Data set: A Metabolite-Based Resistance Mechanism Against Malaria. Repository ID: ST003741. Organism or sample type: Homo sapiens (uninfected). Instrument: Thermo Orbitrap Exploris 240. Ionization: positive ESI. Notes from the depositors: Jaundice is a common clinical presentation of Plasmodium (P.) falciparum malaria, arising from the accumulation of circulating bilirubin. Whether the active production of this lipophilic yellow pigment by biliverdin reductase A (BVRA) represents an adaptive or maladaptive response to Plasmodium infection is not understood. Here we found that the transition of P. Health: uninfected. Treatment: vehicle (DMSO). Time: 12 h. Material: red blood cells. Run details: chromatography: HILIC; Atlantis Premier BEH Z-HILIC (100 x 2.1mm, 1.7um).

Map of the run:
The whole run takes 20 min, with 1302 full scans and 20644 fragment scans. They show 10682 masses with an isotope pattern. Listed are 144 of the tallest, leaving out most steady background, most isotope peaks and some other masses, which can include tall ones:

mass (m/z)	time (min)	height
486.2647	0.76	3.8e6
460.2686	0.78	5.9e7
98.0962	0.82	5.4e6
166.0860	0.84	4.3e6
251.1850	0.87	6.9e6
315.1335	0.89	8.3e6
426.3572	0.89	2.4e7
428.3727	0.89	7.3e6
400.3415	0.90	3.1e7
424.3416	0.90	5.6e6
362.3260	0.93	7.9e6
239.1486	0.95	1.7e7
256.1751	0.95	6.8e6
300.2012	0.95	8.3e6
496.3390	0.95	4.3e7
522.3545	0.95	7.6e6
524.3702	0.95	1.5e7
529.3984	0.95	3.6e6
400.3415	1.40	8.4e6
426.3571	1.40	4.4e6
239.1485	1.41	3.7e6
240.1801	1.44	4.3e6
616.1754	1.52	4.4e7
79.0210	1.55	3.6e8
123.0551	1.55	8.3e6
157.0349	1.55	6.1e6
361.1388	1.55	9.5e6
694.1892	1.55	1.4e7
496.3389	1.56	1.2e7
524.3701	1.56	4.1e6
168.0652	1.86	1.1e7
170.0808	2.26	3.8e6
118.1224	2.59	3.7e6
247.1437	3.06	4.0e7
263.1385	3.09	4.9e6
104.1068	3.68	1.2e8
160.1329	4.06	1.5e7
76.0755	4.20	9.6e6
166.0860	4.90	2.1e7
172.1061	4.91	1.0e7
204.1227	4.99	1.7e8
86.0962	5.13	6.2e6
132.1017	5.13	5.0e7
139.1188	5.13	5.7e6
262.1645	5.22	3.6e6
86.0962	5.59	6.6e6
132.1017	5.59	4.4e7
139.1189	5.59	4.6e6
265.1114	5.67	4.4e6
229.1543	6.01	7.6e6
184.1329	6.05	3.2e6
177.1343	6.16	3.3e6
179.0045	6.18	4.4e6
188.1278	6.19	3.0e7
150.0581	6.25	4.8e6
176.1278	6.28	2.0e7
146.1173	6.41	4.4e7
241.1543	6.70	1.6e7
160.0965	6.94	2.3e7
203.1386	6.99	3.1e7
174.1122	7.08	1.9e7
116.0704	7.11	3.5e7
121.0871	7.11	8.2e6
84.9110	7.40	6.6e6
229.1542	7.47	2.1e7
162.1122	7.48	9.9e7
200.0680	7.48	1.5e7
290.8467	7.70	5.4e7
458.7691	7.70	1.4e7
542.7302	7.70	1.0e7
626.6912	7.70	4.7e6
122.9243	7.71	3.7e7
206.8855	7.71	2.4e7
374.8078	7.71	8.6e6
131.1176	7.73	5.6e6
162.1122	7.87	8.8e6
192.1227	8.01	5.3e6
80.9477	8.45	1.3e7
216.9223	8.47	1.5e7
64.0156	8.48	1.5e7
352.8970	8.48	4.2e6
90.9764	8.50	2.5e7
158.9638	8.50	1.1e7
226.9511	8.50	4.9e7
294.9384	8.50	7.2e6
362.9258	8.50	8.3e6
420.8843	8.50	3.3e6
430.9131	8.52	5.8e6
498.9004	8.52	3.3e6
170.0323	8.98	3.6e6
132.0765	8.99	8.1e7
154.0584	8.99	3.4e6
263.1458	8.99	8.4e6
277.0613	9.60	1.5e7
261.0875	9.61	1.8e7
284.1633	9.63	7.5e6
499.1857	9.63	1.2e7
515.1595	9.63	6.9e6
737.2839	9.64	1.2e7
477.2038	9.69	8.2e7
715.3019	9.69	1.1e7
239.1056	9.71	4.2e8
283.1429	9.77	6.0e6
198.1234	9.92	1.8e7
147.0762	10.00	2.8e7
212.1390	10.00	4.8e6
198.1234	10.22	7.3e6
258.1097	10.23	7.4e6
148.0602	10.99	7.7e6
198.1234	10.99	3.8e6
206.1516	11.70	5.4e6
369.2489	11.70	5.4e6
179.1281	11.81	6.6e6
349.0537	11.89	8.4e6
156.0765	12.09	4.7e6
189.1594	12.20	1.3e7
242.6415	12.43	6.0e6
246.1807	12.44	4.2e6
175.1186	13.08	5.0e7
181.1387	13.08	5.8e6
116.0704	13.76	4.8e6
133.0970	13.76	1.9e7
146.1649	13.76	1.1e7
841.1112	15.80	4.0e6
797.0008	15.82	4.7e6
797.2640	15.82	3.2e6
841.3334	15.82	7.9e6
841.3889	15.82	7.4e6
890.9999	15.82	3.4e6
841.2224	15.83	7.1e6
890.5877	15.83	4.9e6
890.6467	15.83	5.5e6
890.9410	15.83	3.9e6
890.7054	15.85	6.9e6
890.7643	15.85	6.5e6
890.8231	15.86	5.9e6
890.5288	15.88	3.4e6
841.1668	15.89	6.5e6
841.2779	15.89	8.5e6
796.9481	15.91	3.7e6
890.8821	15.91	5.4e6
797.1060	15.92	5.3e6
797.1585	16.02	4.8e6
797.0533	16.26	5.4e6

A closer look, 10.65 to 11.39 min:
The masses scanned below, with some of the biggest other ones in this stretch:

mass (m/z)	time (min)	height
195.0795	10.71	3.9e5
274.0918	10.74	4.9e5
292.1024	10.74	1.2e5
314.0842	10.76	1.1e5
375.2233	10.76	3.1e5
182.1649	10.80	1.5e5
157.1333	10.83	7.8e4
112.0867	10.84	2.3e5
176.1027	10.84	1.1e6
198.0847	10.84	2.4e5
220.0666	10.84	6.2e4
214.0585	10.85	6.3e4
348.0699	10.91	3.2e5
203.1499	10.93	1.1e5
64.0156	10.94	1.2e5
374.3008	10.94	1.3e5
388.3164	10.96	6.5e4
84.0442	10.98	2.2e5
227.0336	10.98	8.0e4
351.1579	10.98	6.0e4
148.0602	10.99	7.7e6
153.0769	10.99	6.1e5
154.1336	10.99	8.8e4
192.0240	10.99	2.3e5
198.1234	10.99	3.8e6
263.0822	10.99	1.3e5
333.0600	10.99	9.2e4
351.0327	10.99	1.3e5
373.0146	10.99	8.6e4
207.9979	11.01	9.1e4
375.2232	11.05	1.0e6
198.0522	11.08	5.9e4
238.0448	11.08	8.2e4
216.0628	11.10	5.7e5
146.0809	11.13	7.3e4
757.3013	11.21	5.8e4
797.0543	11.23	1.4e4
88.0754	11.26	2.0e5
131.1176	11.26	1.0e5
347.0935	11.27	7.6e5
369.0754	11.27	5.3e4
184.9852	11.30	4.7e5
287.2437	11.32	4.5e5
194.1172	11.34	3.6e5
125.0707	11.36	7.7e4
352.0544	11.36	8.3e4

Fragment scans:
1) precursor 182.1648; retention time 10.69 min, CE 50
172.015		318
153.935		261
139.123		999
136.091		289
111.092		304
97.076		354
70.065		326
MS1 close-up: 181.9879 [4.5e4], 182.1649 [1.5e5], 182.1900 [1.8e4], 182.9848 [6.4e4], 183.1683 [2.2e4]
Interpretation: Composition C10H20N3+; not identified further. Confidence 1.00.
Annotated peaks:
139.123: C8H15N2+ (C2H5N lost)
111.092: C6H11N2+ (C4H9N lost)
97.076: C5H9N2+ (C5H11N lost)
70.065: C4H8N+

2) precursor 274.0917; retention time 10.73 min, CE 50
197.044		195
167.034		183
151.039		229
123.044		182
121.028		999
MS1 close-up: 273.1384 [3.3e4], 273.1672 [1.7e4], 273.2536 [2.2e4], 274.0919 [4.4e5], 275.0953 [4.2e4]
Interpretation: Composition C11H16NO7+; not identified further. Confidence 1.00.
Annotated peaks:
197.044: C9H9O5+ (C2H7NO2 lost)
167.034: C8H7O4+
151.039: C8H7O3+
123.044: C7H7O2+
121.028: C7H5O2+

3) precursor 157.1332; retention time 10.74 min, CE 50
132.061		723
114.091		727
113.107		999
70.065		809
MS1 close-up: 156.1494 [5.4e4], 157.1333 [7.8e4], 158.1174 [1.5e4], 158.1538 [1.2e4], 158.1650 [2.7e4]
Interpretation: Likely formula C8H16N2O ([M+H]+, ion C8H17N2O+). Confidence 0.91.
Annotated peaks:
114.091: C6H12NO+ (C2H5N lost)
113.107: C6H13N2+ (C2H4O lost)
70.065: C4H8N+ (C4H9NO lost)

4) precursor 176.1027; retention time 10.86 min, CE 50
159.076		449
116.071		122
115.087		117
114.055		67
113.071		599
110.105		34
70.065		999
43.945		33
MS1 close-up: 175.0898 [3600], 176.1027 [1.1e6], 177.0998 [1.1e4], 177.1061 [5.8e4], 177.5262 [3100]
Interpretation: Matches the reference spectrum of Citrulline. Formula C6H13N3O3, ion [M+H]+, structure N(CCCC(N)C(=O)O)C(N)=O.
Annotated peaks:
159.076: C6H11N2O3+ (NH3 lost)
116.071: C5H10NO2+ (CH4N2O lost)
115.087: C5H11N2O+ (CH3NO2 lost)
114.055: C5H8NO2+ (CH6N2O lost)
113.071: C5H9N2O+ (CH5NO2 lost)
70.065: C4H8N+

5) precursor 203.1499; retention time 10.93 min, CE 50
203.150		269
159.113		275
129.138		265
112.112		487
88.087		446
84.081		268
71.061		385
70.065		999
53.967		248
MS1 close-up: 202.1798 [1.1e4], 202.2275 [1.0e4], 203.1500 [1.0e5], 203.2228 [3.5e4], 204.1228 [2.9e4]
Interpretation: Likely formula C8H18N4O2 ([M+H]+, ion C8H19N4O2+). Confidence 0.94.
Annotated peaks:
203.150: C8H19N4O2+ precursor
159.113: C7H15N2O2+ (CH4N2 lost)
129.138: C7H17N2+ (CH2N2O2 lost)
112.112: C7H14N+ (CH5N3O2 lost)
88.087: C3H10N3+
84.081: C5H10N+
71.061: C3H7N2+
70.065: C4H8N+

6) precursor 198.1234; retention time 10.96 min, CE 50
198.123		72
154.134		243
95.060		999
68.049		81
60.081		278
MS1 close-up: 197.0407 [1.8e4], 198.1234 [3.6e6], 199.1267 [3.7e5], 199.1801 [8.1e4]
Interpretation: Composition C9H16N3O2+; not identified further. Confidence 1.00. Likely class: Carboxylic acids and derivatives.
Annotated peaks:
198.123: C9H16N3O2+ precursor
154.134: C8H16N3+ (CO2 lost)
95.060: C5H7N2+
68.049: C4H6N+
60.081: C3H10N+

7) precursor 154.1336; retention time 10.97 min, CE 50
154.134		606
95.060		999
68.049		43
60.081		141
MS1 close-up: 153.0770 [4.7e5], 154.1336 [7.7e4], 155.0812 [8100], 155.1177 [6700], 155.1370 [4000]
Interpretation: Appears at about the same time as scan 6, which has this ion among its fragments, so it may be a piece broken off in the ion source. From this scan alone: Composition C8H16N3+; not identified further. May be an in-source fragment. Confidence 1.00.
Annotated peaks:
154.134: C8H16N3+ precursor
95.060: C5H7N2+ (C3H9N lost)
68.049: C4H6N+ (C4H10N2 lost)
60.081: C3H10N+ (C5H6N2 lost)

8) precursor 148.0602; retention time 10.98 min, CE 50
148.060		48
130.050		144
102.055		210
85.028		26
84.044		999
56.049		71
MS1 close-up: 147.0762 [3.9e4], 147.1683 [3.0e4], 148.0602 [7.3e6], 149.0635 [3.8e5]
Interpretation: Level 2: glutamic acid | C5H9NO4 | [M+H]+ | NC(CCC(=O)O)C(=O)O.
Annotated peaks:
148.060: C5H10NO4+ precursor
130.050: C5H8NO3+ (H2O lost)
102.055: C4H8NO2+ (CH2O2 lost)
85.028: C4H5O2+ (CH5NO2 lost)
84.044: C4H6NO+ (CH2O2 + H2O lost)
56.049: C3H6N+ (C2H4O4 lost)

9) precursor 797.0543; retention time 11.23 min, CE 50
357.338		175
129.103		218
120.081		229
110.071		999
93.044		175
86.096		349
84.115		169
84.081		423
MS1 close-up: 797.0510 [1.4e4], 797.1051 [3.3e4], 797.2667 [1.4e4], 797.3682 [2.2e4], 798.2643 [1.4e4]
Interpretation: Low-mass fragments fit 93.044 C5H5N2+, 86.096 C5H12N+, 84.081 C5H10N+. Possible markers: 86.096 (leucine or isoleucine immonium), 84.081 (lysine or pipecolate immonium). The spectrum may be mixed.

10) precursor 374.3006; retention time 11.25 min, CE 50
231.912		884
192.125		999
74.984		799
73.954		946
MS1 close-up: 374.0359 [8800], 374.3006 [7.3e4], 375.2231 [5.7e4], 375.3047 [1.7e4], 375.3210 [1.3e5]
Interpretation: Ion formula probably C19H40N3O4+. A better scan would help confirm this. Some main peaks are unassigned, so the spectrum may be mixed.

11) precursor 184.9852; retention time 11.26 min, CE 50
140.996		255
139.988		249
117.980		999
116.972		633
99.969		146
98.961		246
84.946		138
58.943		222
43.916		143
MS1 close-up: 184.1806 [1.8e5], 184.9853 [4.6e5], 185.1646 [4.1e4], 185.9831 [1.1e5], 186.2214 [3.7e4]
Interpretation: Likely inorganic or metal-containing ion. Confidence 0.80.

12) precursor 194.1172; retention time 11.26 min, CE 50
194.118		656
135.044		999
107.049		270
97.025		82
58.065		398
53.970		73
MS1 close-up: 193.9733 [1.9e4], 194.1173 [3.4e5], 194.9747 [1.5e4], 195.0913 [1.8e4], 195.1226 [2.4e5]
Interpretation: Precursor loses C3H9N to 135.044. Low-mass fragments fit 107.049 C7H7O+, 58.065 C3H8N+.

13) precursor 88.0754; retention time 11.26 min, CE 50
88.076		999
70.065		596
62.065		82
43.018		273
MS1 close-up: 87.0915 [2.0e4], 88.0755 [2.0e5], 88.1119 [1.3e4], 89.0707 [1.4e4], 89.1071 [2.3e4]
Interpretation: Likely formula C4H9NO ([M+H]+, ion C4H10NO+). Confidence 0.84.
Annotated peaks:
88.076: C4H10NO+ precursor
70.065: C4H8N+ (H2O lost)
43.018: C2H3O+ (C2H7N lost)
Ranked candidates for C4H9NO [M+H]+:
2-(1-Aziridinyl)ethanol, OCCN1CC1 (0.13)
3-aminobut-3-en-2-ol, C=C(N)C(C)O (0.04)
something else (0.83)

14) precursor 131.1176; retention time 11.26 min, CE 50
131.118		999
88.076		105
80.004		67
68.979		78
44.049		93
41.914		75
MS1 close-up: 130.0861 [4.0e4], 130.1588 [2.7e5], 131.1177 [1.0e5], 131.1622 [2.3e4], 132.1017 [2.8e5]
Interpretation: Likely formula C6H14N2O ([M+H]+, ion C6H15N2O+).

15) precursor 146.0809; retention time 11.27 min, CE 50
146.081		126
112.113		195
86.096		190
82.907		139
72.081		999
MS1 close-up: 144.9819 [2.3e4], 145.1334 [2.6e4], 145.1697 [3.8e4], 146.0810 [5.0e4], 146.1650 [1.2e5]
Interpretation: Likely formula C6H11NO3 ([M+H]+, ion C6H12NO3+). Confidence 0.72. Likely class: Carboxylic acids and derivatives. The spectrum may be mixed.
Annotated peaks:
146.081: C6H12NO3+ precursor
72.081: C4H10N+ (C2H2O3 lost)

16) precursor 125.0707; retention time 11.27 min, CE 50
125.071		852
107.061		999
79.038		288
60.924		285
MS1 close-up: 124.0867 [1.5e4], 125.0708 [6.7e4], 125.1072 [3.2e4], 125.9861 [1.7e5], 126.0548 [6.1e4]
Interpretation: Likely formula C6H8N2O ([M+H]+, ion C6H9N2O+). Confidence 0.79.
Annotated peaks:
125.071: C6H9N2O+ precursor
107.061: C6H7N2+ (H2O lost)
Ranked candidates for C6H8N2O [M+H]+:
4-aminopyridine-3-methanol, Nc1ccncc1CO (0.10)
(2-amino-3-pyridinyl)methanol, Nc1ncccc1CO (0.05)
(3-methylidenepiperazin-2-ylidene)methanone, C=C1NCCNC1=C=O (0.04)
something else (0.81)

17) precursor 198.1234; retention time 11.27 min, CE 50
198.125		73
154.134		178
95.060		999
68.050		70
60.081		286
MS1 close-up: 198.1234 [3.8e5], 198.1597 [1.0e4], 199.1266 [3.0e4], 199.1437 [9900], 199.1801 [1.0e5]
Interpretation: Likely Hercynine, C[N+](C)(C)C(Cc1cnc[nH]1)C(=O)[O-] (C9H15N3O2, [M+H]+). Confidence 0.71. Likely class: Carboxylic acids and derivatives.
Annotated peaks:
198.125: C9H16N3O2+ precursor
154.134: C8H16N3+ (CO2 lost)
95.060: C5H7N2+
68.050: C4H6N+
60.081: C3H10N+ protonated trimethylamine
Ranked candidates for C9H15N3O2 [M+H]+:
Hercynine, C[N+](C)(C)C(Cc1cnc[nH]1)C(=O)[O-] (0.71)
something else (0.29)

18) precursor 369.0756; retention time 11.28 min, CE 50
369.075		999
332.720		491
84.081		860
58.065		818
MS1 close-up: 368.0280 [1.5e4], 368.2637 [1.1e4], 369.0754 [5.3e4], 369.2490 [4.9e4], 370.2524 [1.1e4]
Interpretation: Likely formula C10H22N2O7S2 ([M+Na]+, ion C10H22N2NaO7S2+). Another ion of the same compound would help confirm this. Confidence 0.91.
Annotated peaks:
369.075: C10H22N2NaO7S2+ precursor
84.081: C5H10N+
58.065: C3H8N+

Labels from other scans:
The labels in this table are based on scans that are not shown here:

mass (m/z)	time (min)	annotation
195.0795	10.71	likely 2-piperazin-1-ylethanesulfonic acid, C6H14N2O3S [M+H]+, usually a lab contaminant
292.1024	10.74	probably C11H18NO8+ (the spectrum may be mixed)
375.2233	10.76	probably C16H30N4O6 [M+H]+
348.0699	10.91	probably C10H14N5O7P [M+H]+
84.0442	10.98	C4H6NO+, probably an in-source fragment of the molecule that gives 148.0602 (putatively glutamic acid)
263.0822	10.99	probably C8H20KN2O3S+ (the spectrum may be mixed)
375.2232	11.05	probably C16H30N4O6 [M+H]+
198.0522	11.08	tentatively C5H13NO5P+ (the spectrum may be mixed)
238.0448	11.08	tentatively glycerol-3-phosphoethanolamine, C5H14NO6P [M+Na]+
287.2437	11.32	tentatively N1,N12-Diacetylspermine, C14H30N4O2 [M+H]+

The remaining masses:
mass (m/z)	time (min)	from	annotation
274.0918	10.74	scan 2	C11H16NO7+
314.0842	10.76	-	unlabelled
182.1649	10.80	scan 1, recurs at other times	C10H20N3+ (perhaps background, or a peak's tail)
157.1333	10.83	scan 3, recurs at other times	probably C8H16N2O [M+H]+ (perhaps background, or a peak's tail)
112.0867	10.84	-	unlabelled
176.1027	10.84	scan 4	putatively Citrulline, C6H13N3O3 [M+H]+
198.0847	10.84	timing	probably [M+Na]+ of the molecule that gives 176.1027 (putatively Citrulline)
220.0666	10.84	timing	probably [M+2Na-H]+ of the molecule that gives 176.1027 (putatively Citrulline)
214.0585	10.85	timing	probably [M+K]+ of the molecule that gives 176.1027 (putatively Citrulline)
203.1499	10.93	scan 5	probably C8H18N4O2 [M+H]+
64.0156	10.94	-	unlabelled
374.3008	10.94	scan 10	tentatively C19H40N3O4+ (the spectrum may be mixed)
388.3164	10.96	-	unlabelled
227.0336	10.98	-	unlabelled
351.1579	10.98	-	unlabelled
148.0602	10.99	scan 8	putatively glutamic acid, C5H9NO4 [M+H]+
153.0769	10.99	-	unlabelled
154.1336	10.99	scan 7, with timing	C8H16N3+, probably an in-source fragment of the molecule that gives 198.1234 (likely Hercynine)
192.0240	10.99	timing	probably [M+2Na-H]+ of the molecule that gives 148.0602 (putatively glutamic acid)
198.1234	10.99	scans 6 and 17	likely Hercynine, C9H15N3O2 [M+H]+
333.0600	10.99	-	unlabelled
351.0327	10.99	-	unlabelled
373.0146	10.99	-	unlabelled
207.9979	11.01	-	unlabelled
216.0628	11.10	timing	probably [M+H]+ of the molecule that gives 238.0448 (tentatively glycerol-3-phosphoethanolamine)
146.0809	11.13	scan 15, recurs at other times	probably C6H11NO3 [M+H]+ (the spectrum may be mixed) (perhaps background, or a peak's tail)
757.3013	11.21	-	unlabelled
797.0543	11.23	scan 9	unlabelled
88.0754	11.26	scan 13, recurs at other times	probably C4H9NO [M+H]+ (perhaps background, or a peak's tail)
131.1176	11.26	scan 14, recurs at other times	probably C6H14N2O [M+H]+ (perhaps background, or a peak's tail)
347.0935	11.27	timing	probably [M+H]+ of the molecule that gives 369.0754 (C10H22N2O7S2)
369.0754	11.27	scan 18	probably C10H22N2O7S2 [M+Na]+
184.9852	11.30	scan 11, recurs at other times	probably an inorganic or metal-containing ion (perhaps background, or a peak's tail)
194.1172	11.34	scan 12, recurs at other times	unlabelled (perhaps background, or a peak's tail)
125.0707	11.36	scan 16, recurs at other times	probably C6H8N2O [M+H]+ (perhaps background, or a peak's tail)
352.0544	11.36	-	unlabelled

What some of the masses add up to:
- At 10.84 min, 4 masses probably come from one molecule, putatively Citrulline (C6H13N3O3): 176.1027 [M+H]+, 198.0847 [M+Na]+, 214.0585 [M+K]+ and 220.0666 [M+2Na-H]+.
- At 10.99 min, 3 masses probably come from one molecule, putatively glutamic acid (C5H9NO4): 148.0602 [M+H]+, 192.0240 [M+2Na-H]+ and 84.0442 fragment.
- At 10.99 min, 2 masses probably come from one molecule, likely Hercynine (C9H15N3O2): 198.1234 [M+H]+ and 154.1336 fragment.
- At 11.08 min, 2 masses probably come from one molecule, tentatively glycerol-3-phosphoethanolamine (C5H14NO6P): 238.0448 [M+Na]+ and 216.0628 [M+H]+.
- At 11.27 min, 2 masses probably come from one molecule, C10H22N2O7S2: 369.0754 [M+Na]+ and 347.0935 [M+H]+.